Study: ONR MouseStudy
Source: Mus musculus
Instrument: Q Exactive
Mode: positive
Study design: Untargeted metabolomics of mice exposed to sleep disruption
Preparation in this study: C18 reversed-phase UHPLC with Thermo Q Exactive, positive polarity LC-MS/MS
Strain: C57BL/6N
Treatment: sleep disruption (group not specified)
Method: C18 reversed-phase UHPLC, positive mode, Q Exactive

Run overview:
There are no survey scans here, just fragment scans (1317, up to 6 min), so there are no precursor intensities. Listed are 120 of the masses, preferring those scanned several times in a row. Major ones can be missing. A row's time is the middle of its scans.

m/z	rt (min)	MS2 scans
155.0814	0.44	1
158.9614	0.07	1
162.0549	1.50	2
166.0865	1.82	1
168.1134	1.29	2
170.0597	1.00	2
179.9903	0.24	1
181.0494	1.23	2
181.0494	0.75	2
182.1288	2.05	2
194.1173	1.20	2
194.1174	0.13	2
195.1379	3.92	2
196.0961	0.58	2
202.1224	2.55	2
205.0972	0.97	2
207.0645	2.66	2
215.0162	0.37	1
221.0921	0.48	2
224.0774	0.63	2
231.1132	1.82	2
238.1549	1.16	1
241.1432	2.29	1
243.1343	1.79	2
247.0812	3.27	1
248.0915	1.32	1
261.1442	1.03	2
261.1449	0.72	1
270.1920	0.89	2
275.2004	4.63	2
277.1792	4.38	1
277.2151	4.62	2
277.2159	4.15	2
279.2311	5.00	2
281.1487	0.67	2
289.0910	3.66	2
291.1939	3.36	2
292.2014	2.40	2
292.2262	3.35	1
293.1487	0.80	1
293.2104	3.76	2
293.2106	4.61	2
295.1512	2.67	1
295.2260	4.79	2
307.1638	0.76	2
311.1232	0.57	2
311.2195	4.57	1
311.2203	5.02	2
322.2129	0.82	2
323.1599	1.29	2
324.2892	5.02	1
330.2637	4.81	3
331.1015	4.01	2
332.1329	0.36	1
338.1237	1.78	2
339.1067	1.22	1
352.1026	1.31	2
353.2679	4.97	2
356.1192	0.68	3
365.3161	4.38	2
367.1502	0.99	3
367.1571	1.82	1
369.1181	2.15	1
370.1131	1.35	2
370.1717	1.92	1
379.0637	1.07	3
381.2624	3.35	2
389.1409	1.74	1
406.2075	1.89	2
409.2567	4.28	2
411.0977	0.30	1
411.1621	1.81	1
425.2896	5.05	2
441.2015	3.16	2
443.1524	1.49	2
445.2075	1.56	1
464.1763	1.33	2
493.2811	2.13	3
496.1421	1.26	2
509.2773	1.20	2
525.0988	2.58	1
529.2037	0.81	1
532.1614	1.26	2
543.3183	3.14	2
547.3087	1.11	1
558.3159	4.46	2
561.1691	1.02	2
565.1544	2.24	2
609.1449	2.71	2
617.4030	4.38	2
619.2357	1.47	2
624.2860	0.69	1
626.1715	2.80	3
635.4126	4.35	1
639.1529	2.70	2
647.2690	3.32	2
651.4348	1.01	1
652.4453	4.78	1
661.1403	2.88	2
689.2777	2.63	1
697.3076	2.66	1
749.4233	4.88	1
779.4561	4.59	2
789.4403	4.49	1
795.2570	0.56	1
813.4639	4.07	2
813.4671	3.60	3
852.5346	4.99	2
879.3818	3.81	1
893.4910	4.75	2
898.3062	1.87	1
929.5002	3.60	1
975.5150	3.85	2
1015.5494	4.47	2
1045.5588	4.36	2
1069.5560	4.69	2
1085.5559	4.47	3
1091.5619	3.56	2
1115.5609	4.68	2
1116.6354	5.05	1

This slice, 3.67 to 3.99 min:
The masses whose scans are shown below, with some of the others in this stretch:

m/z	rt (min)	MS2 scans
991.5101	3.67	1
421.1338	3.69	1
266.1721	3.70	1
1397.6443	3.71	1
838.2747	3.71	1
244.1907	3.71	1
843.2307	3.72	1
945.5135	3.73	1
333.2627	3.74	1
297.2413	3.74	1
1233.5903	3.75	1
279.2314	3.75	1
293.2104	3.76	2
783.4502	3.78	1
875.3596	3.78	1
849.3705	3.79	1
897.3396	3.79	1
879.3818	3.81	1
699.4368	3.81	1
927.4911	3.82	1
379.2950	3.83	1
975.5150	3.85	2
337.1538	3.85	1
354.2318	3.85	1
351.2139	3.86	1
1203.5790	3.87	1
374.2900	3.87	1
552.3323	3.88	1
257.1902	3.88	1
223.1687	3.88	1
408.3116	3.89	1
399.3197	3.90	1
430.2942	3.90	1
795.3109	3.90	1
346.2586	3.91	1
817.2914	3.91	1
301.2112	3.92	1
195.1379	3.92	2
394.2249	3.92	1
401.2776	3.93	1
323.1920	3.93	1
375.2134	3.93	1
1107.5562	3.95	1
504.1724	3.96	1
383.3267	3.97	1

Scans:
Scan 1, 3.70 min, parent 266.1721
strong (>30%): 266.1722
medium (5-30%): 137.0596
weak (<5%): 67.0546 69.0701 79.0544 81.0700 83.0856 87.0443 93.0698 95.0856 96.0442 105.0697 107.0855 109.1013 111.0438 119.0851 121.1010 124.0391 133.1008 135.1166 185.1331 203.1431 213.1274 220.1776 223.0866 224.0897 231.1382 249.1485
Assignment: Fragments with one fitting formula: 109.1013 C8H13+, 95.0856 C7H11+, 87.0443 C4H7O2+, 83.0856 C6H11+, 81.0700 C6H9+, 69.0701 C5H9+, 67.0546 C5H7+. Formula candidates: C10H24N3O5+, score 0.27. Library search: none.

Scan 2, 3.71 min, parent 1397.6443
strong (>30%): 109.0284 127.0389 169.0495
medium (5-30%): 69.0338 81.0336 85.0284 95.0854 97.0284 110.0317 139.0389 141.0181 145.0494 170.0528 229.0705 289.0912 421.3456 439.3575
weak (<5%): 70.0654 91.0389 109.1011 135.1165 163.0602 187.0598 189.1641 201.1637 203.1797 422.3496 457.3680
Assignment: Fragments with one fitting formula: 95.0854 C7H11+, 85.0284 C4H5O2+, 69.0338 C4H5O+. No confident formula. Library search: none.

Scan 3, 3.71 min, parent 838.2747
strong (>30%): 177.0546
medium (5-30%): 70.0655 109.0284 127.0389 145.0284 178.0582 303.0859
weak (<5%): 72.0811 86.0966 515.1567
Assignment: [M+NH4]+ of C38H44O20: Smiglaside C (Not validated), COc1cc(C=CC(=O)OCC2OC(CO)(OC3OC(COC(C)=O)C(OC(C)=O)C(O)C3OC(C)=O)C(OC(=O)C=Cc3ccc(O)c(OC)c3)C2O)ccc1O, or an isomer much like it. Estimated probability 0.98. Class: Carboxylic acids and derivatives.
Possible structures for C38H44O20 [M+NH4]+ (probability): Smiglaside C (Not validated), COc1cc(C=CC(=O)OCC2OC(CO)(OC3OC(COC(C)=O)C(OC(C)=O)C(O)C3OC(C)=O)C(OC(=O)C=Cc3ccc(O)c(OC)c3)C2O)ccc1O (0.35) | COc1cc(C=CC(=O)OCC2OC(COC(C)=O)(OC3OC(COC(C)=O)C(O)C(O)C3O)C(OC(=O)C=Cc3ccc(O)c(OC)c3)C2OC(C)=O)ccc1O (0.03) | other (0.62)
Fragment ions: m/z 303.0859 C16H15O6+ | m/z 177.0546 C10H9O3+ | m/z 145.0284 C9H5O2+ | m/z 127.0389 C6H7O3+ | m/z 109.0284 C6H5O2+

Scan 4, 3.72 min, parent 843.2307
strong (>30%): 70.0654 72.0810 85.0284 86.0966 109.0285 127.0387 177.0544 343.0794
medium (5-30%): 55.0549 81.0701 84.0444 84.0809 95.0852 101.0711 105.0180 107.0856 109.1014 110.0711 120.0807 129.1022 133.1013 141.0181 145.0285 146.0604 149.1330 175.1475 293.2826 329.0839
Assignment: Appears at about the same time as scan 3, and the two masses fit one molecule, C38H44O20, as [M+NH4]+ there and [M+Na]+ here. From this scan alone: Fragments with one fitting formula: 149.1330 C11H17+, 133.1013 C10H13+, 120.0807 C8H10N+, 109.1014 C8H13+, 107.0856 C8H11+, 105.0180 C3H5O4+, 101.0711 C4H9N2O+, 95.0852 C7H11+, 86.0966 C5H12N+, 85.0284 C4H5O2+, 84.0809 C5H10N+, 84.0444 C4H6NO+, 81.0701 C6H9+, 72.0810 C4H10N+, 70.0654 C4H8N+, 55.0549 C4H7+. Often a marker: 120.0807 (phenylalanine immonium), 86.0966 (leucine or isoleucine immonium), 84.0809 (lysine or pipecolate immonium); isomers are possible. No confident formula. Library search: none.

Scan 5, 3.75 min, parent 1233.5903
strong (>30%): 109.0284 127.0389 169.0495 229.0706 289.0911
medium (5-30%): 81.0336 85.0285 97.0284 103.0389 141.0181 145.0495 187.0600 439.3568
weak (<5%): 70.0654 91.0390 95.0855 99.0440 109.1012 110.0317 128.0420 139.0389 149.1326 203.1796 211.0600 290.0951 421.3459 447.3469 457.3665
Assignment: Tentative composition C59H93O27+. Estimated probability 0.80.
Fragment ions: m/z 457.3665 C30H49O3+ | m/z 439.3568 C30H47O2+ | m/z 421.3459 C30H45O+ | m/z 289.0911 C12H17O8+ | m/z 229.0706 C10H13O6+ | m/z 211.0600 C10H11O5+ | m/z 187.0600 C8H11O5+ | m/z 169.0495 C8H9O4+ | m/z 145.0495 C6H9O4+ | m/z 141.0181 C6H5O4+ | m/z 139.0389 C7H7O3+ | m/z 127.0389 C6H7O3+ | m/z 109.1012 C8H13+ | m/z 109.0284 C6H5O2+ | m/z 103.0389 C4H7O3+ | m/z 97.0284 C5H5O2+ | m/z 95.0855 C7H11+ | m/z 85.0285 C4H5O2+ | m/z 81.0336 C5H5O+

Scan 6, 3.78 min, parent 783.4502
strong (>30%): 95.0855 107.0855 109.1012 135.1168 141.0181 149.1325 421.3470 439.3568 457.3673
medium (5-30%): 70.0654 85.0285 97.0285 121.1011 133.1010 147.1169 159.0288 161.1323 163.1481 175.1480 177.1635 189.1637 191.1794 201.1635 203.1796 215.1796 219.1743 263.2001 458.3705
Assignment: Fragments with one fitting formula: 163.1481 C12H19+, 161.1323 C12H17+, 149.1325 C11H17+, 147.1169 C11H15+, 135.1168 C10H15+, 133.1010 C10H13+, 121.1011 C9H13+, 109.1012 C8H13+, 107.0855 C8H11+, 95.0855 C7H11+, 85.0285 C4H5O2+, 70.0654 C4H8N+. Often a marker: 70.0654 (proline immonium); isomers are possible. No confident formula. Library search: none.

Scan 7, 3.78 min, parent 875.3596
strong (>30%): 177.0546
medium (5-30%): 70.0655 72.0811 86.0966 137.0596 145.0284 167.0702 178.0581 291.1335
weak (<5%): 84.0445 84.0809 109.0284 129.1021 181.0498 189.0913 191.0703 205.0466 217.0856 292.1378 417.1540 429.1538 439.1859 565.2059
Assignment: Fragments with one fitting formula: 86.0966 C5H12N+, 72.0811 C4H10N+, 70.0655 C4H8N+. No confident formula. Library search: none.

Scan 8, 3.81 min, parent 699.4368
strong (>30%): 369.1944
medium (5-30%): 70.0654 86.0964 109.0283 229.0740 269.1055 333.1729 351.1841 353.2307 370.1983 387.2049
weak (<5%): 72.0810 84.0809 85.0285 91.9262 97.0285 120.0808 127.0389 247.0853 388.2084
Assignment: Fragments with one fitting formula: 86.0964 C5H12N+, 70.0654 C4H8N+. No confident formula. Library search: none.

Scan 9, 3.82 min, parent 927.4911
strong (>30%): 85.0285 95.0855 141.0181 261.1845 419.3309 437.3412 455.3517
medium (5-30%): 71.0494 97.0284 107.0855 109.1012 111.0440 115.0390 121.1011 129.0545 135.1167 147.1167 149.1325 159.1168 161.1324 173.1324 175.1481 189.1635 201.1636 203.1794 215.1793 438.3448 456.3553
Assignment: Fragments with one fitting formula: 173.1324 C13H17+, 161.1324 C12H17+, 159.1168 C12H15+, 149.1325 C11H17+, 147.1167 C11H15+, 135.1167 C10H15+, 121.1011 C9H13+, 115.0390 C5H7O3+, 109.1012 C8H13+, 107.0855 C8H11+, 95.0855 C7H11+, 85.0285 C4H5O2+, 71.0494 C4H7O+. No confident formula. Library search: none.

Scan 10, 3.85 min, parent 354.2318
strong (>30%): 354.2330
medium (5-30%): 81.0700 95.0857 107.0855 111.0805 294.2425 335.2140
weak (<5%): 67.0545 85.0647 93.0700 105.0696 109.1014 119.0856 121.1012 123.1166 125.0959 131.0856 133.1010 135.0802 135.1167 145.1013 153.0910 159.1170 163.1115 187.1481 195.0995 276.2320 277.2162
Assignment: Fragments with one fitting formula: 159.1170 C12H15+, 145.1013 C11H13+, 135.1167 C10H15+, 133.1010 C10H13+, 131.0856 C10H11+, 123.1166 C9H15+, 121.1012 C9H13+, 119.0856 C9H11+, 109.1014 C8H13+, 107.0855 C8H11+, 105.0696 C8H9+, 95.0857 C7H11+, 93.0700 C7H9+, 81.0700 C6H9+, 67.0545 C5H7+. No confident formula. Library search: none.

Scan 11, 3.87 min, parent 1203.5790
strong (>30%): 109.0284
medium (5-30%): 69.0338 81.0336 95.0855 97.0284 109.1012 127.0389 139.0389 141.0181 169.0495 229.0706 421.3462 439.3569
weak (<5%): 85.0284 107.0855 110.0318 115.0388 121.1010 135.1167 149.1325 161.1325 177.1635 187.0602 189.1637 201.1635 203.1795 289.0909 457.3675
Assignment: [M+H]+ of C58H90O26; a weak lead is Soyasaponin Ae, CC(=O)OC1COC(OC2C(O)COC(OC3C(O)C(C)(C)CC4C5=CCC6C7(C)CCC(OC8OC(C(=O)O)C(O)C(O)C8OC8OC(CO)C(O)C(O)C8O)C(C)(CO)C7CCC6(C)C5(C)CCC43C)C2O)C(OC(C)=O)C1OC(C)=O or something close to it. Estimated probability 0.52.
Possible structures for C58H90O26 [M+H]+ (probability): Soyasaponin Ae, CC(=O)OC1COC(OC2C(O)COC(OC3C(O)C(C)(C)CC4C5=CCC6C7(C)CCC(OC8OC(C(=O)O)C(O)C(O)C8OC8OC(CO)C(O)C(O)C8O)C(C)(CO)C7CCC6(C)C5(C)CCC43C)C2O)C(OC(C)=O)C1OC(C)=O (0.26) | CC(=O)OCC1OC(OC2C(O)COC(OC3C(O)C(C)(C)CC4C5=CCC6C7(C)CCC(OC8OC(C(=O)O)C(O)C(O)C8OC8OCC(O)C(O)C8O)C(C)(CO)C7CCC6(C)C5(C)CCC43C)C2O)C(O)C(OC(C)=O)C1OC(C)=O (in silico) (0.05) | CC(=O)OCC1OC(OC2C(O)COC(OC3C(O)C(C)(C)CC4C5=CCC6C7(C)CCC(OC8OC(C(=O)O)C(O)C(O)C8OC8OCC(O)C(O)C8O)C(C)(CO)C7CCC6(C)C5(C)CCC43C)C2O)C(OC(C)=O)C(OC(C)=O)C1O (in silico) (0.03) | other (0.66)
Fragment ions: m/z 457.3675 C30H49O3+ | m/z 439.3569 C30H47O2+ | m/z 421.3462 C30H45O+ | m/z 289.0909 C12H17O8+ | m/z 229.0706 C10H13O6+ | m/z 169.0495 C8H9O4+ | m/z 141.0181 C6H5O4+ | m/z 139.0389 C7H7O3+ | m/z 127.0389 C6H7O3+ | m/z 109.1012 C8H13+ | m/z 109.0284 C6H5O2+ | m/z 97.0284 C5H5O2+ | m/z 95.0855 C7H11+ | m/z 81.0336 C5H5O+ | m/z 69.0338 C4H5O+

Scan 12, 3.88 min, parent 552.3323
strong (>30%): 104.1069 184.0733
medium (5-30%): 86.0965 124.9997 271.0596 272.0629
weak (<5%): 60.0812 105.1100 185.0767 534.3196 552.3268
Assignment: Tentatively the lipid LPC 18:2;O2 (C26H50NO9P, [M+H]+). Estimated probability 0.90.
Fragment ions: m/z 552.3268 C26H51NO9P+ precursor | m/z 184.0733 C5H15NO4P+ | m/z 124.9997 C2H6O4P+ | m/z 104.1069 C5H14NO+ | m/z 86.0965 C5H12N+ | m/z 60.0812 C3H10N+

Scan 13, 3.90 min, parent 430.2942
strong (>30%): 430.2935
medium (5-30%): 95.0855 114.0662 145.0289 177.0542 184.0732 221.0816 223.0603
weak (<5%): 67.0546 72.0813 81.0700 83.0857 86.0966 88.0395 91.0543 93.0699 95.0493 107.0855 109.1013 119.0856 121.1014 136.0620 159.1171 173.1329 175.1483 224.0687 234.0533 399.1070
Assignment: Fragments with one fitting formula: 173.1329 C13H17+, 159.1171 C12H15+, 121.1014 C9H13+, 119.0856 C9H11+, 109.1013 C8H13+, 107.0855 C8H11+, 95.0855 C7H11+, 93.0699 C7H9+, 91.0543 C7H7+, 88.0395 C3H6NO2+, 86.0966 C5H12N+, 83.0857 C6H11+, 81.0700 C6H9+, 72.0813 C4H10N+, 67.0546 C5H7+. Often a marker: 91.0543 (benzyl or tropylium); isomers are possible. No confident formula. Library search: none.

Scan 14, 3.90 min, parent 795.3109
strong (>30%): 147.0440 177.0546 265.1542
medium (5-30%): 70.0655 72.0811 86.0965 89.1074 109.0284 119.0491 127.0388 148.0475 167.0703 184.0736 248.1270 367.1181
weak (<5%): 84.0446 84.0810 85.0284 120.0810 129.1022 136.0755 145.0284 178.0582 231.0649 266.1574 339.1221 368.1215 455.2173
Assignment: Tentative composition C44H47N2O12+. Estimated probability 0.70.
Fragment ions: m/z 367.1181 C21H19O6+ | m/z 339.1221 C20H19O5+ | m/z 265.1542 C14H21N2O3+ | m/z 248.1270 C14H18NO3+ | m/z 177.0546 C10H9O3+ | m/z 167.0703 C9H11O3+ | m/z 147.0440 C9H7O2+ | m/z 145.0284 C9H5O2+ | m/z 129.1022 C6H13N2O+ | m/z 127.0388 C6H7O3+ | m/z 119.0491 C8H7O+ | m/z 109.0284 C6H5O2+ | m/z 89.1074 C4H13N2+ | m/z 86.0965 C5H12N+ | m/z 85.0284 C4H5O2+ | m/z 72.0811 C4H10N+ | m/z 70.0655 C4H8N+

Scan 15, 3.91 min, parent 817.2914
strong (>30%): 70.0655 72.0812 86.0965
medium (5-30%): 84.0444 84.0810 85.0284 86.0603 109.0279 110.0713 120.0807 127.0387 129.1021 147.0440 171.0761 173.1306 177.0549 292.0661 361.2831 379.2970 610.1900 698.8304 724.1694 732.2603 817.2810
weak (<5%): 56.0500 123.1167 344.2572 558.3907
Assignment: Tentative composition C44H46N2NaO12+. Another ion of the same compound would help confirm this. Estimated probability 0.67.
Fragment ions: m/z 292.0661 C10H14NO9+ | m/z 177.0549 C10H9O3+ | m/z 171.0761 C7H11N2O3+ | m/z 147.0440 C9H7O2+ | m/z 129.1021 C6H13N2O+ | m/z 127.0387 C6H7O3+ | m/z 123.1167 C9H15+ | m/z 120.0807 C8H10N+ | m/z 109.0279 C6H5O2+ | m/z 86.0965 C5H12N+ | m/z 86.0603 C4H8NO+ | m/z 85.0284 C4H5O2+ | m/z 84.0810 C5H10N+ | m/z 84.0444 C4H6NO+ | m/z 72.0812 C4H10N+ | m/z 70.0655 C4H8N+ | m/z 56.0500 C3H6N+

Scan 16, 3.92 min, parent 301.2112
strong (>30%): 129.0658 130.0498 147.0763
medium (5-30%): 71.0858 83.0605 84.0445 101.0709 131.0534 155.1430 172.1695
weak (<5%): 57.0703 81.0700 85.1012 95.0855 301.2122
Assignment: Level 2: Gln-C10:0 | C15H28N2O4 | [M+H]+ | CCCCCCCCCC(=O)NC(CCC(N)=O)C(=O)O.
Fragment ions: m/z 301.2122 C15H29N2O4+ precursor | m/z 172.1695 C10H22NO+ from *NC(=O)CCCCCCCCC | m/z 155.1430 C10H19O+ from *C(=O)CCCCCCCCC | m/z 147.0763 C5H11N2O3+ from *NC(CCC(N)=O)C(=O)O | m/z 130.0498 C5H8NO3+ from *C(CCC(N)=O)C(=O)O | m/z 129.0658 C5H9N2O2+ | m/z 101.0709 C4H9N2O+ | m/z 95.0855 C7H11+ | m/z 85.1012 C6H13+ from *CCCCCC | m/z 84.0445 C4H6NO+ | m/z 83.0605 C4H7N2+ | m/z 81.0700 C6H9+ | m/z 71.0858 C5H11+ from *CCCCC | m/z 57.0703 C4H9+ from *CCCC

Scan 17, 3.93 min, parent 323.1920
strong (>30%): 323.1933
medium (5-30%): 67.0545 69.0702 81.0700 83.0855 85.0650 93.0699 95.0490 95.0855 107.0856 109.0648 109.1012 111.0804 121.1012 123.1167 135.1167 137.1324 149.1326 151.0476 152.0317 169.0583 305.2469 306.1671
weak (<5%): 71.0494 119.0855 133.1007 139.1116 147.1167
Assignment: Comes out with scan 16, and the two masses fit one molecule, C15H28N2O4, as [M+H]+ there and [M+Na]+ here. Tentatively Gln-C10:0, CCCCCCCCCC(=O)NC(CCC(N)=O)C(=O)O (C15H28N2O4, [M+Na]+). Another ion of the same compound would help confirm this. Estimated probability 0.52.
Fragment ions: m/z 323.1933 C15H28N2NaO4+ precursor | m/z 306.1671 C15H25NNaO4+ loss of NH3 | m/z 169.0583 C5H10N2NaO3+ | m/z 152.0317 C5H7NNaO3+ | m/z 151.0476 C5H8N2NaO2+ | m/z 149.1326 C11H17+ | m/z 147.1167 C11H15+ | m/z 139.1116 C9H15O+ | m/z 137.1324 C10H17+ | m/z 135.1167 C10H15+ | m/z 133.1007 C10H13+ | m/z 123.1167 C9H15+ | m/z 121.1012 C9H13+ | m/z 119.0855 C9H11+ | m/z 111.0804 C7H11O+ | m/z 109.1012 C8H13+ | m/z 109.0648 C7H9O+ | m/z 107.0856 C8H11+ | m/z 95.0855 C7H11+ | m/z 95.0490 C6H7O+ | m/z 93.0699 C7H9+ | m/z 85.0650 C5H9O+ | m/z 83.0855 C6H11+ | m/z 81.0700 C6H9+ | m/z 71.0494 C4H7O+ | m/z 69.0702 C5H9+ | m/z 67.0545 C5H7+

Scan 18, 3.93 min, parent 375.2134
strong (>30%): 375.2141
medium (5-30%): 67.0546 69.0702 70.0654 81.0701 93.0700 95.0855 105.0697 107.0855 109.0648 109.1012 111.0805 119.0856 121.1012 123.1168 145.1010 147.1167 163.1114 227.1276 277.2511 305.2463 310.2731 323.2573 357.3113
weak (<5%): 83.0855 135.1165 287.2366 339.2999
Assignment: Fragments with one fitting formula: 147.1167 C11H15+, 145.1010 C11H13+, 135.1165 C10H15+, 123.1168 C9H15+, 121.1012 C9H13+, 119.0856 C9H11+, 109.1012 C8H13+, 107.0855 C8H11+, 105.0697 C8H9+, 95.0855 C7H11+, 93.0700 C7H9+, 83.0855 C6H11+, 81.0701 C6H9+, 70.0654 C4H8N+, 69.0702 C5H9+, 67.0546 C5H7+. Often a marker: 70.0654 (proline immonium); isomers are possible. No confident formula. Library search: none.

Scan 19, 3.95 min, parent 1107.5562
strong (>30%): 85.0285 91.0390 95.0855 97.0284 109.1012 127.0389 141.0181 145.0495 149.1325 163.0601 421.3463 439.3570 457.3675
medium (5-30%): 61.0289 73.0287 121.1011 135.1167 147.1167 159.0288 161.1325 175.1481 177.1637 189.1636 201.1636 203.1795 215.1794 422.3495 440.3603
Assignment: [M+H]+ of C53H86O24; a weak lead is CC1(C)CC2C3=CCC4C5(C)CCC(OC6OC(C(=O)O)C(O)C(O)C6OC6OC(CO)C(O)C(O)C6OC6OC(CO)C(O)C(O)C6O)C(C)(CO)C5CCC4(C)C3(C)CCC2(C)C(OC2OCC(O)C(O)C2O)C1O or something close to it. Estimated probability 0.53. Class: Prenol lipids.
Fragment ions: m/z 457.3675 C30H49O3+ | m/z 439.3570 C30H47O2+ | m/z 421.3463 C30H45O+ | m/z 215.1794 C16H23+ | m/z 203.1795 C15H23+ | m/z 201.1636 C15H21+ | m/z 189.1636 C14H21+ | m/z 177.1637 C13H21+ | m/z 175.1481 C13H19+ | m/z 163.0601 C6H11O5+ | m/z 161.1325 C12H17+ | m/z 159.0288 C6H7O5+ | m/z 149.1325 C11H17+ | m/z 147.1167 C11H15+ | m/z 145.0495 C6H9O4+ | m/z 141.0181 C6H5O4+ | m/z 135.1167 C10H15+ | m/z 127.0389 C6H7O3+ | m/z 121.1011 C9H13+ | m/z 109.1012 C8H13+ | m/z 97.0284 C5H5O2+ | m/z 95.0855 C7H11+ | m/z 91.0390 C3H7O3+ | m/z 85.0285 C4H5O2+ | m/z 73.0287 C3H5O2+ | m/z 61.0289 C2H5O2+

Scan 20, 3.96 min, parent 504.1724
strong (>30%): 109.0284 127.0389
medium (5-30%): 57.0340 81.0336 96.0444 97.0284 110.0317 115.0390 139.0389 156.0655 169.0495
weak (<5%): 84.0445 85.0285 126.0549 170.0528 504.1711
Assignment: Tentative composition C21H30NO13+. Estimated probability 0.72. Class: Carboxylic acids and derivatives.
Fragment ions: m/z 504.1711 C21H30NO13+ precursor | m/z 169.0495 C8H9O4+ | m/z 156.0655 C7H10NO3+ | m/z 139.0389 C7H7O3+ | m/z 127.0389 C6H7O3+ | m/z 126.0549 C6H8NO2+ | m/z 115.0390 C5H7O3+ | m/z 109.0284 C6H5O2+ | m/z 97.0284 C5H5O2+ | m/z 96.0444 C5H6NO+ | m/z 81.0336 C5H5O+ | m/z 57.0340 C3H5O+

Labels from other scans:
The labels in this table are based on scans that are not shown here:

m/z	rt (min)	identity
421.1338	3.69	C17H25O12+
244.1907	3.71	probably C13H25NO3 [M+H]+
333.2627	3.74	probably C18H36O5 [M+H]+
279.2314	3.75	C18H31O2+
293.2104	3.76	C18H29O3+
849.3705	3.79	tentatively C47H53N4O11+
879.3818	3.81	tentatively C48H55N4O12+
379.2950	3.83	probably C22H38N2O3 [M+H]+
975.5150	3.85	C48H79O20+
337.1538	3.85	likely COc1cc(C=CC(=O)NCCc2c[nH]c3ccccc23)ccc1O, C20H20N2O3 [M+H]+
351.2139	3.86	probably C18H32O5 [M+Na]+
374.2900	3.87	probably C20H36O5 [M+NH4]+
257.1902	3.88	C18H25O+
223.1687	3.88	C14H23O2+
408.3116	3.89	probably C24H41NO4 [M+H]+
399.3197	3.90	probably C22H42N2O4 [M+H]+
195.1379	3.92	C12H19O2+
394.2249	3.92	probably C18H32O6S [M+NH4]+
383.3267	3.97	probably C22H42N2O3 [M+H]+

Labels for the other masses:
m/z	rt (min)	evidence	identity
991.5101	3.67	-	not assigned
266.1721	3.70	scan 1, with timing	probably [M+Na]+ of the molecule that gives 244.1907 (C13H25NO3)
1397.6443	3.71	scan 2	not assigned
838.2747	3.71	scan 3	Smiglaside C (Not validated) or an isomer, C38H44O20 [M+NH4]+
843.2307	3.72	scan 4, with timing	probably [M+Na]+ of the molecule that gives 838.2747 (Smiglaside C (Not validated) or an isomer)
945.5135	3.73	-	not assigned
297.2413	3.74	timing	probably [M+H-2H2O]+ of the molecule that gives 333.2627 (C18H36O5)
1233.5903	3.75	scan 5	tentatively C59H93O27+
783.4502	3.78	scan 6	not assigned
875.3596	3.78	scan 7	not assigned
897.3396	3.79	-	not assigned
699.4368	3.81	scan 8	not assigned
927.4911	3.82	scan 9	not assigned
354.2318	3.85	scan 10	not assigned
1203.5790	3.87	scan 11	tentatively Soyasaponin Ae or an isomer, C58H90O26 [M+H]+
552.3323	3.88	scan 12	tentatively LPC 18:2;O2, C26H50NO9P [M+H]+
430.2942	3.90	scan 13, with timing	probably [M+Na]+ of the molecule that gives 408.3116 (C24H41NO4)
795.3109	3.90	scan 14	tentatively C44H47N2O12+
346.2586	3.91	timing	probably [M+NH4]+ of the molecule that gives 351.2139 (C18H32O5)
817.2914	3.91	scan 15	tentatively C44H46N2NaO12+
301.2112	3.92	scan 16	putatively Gln-C10:0, C15H28N2O4 [M+H]+
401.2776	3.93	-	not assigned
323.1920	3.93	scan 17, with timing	probably [M+Na]+ of the molecule that gives 301.2112 (putatively Gln-C10:0)
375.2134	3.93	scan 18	not assigned
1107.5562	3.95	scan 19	tentatively CC1(C)CC2C3=CCC4C5(C)CCC(OC6OC(C(=O)O)C(O)C(O)C6OC6OC(CO)C(O)C(O)C6OC6OC(CO)C(O)C(O)C6O)C(C)(CO)C5CCC4(C)C3(C)CCC2(C)C(OC2OCC(O)C(O)C2O)C1O or an isomer, C53H86O24 [M+H]+
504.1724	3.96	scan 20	tentatively C21H30NO13+

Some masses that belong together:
- At 3.71 min, 2 masses probably come from one molecule, Smiglaside C (Not validated) or an isomer (C38H44O20): 838.2747 [M+NH4]+ and 843.2307 [M+Na]+.
- At 3.71 min, 2 masses probably come from one molecule, C13H25NO3: 244.1907 [M+H]+ and 266.1721 [M+Na]+.
- At 3.74 min, 2 masses probably come from one molecule, C18H36O5: 333.2627 [M+H]+ and 297.2413 [M+H-2H2O]+.
- At 3.86 min, 2 masses probably come from one molecule, C18H32O5: 351.2139 [M+Na]+ and 346.2586 [M+NH4]+.
- At 3.89 min, 2 masses probably come from one molecule, C24H41NO4: 408.3116 [M+H]+ and 430.2942 [M+Na]+.
- At 3.92 min, 2 masses probably come from one molecule, putatively Gln-C10:0 (C15H28N2O4): 301.2112 [M+H]+ and 323.1920 [M+Na]+.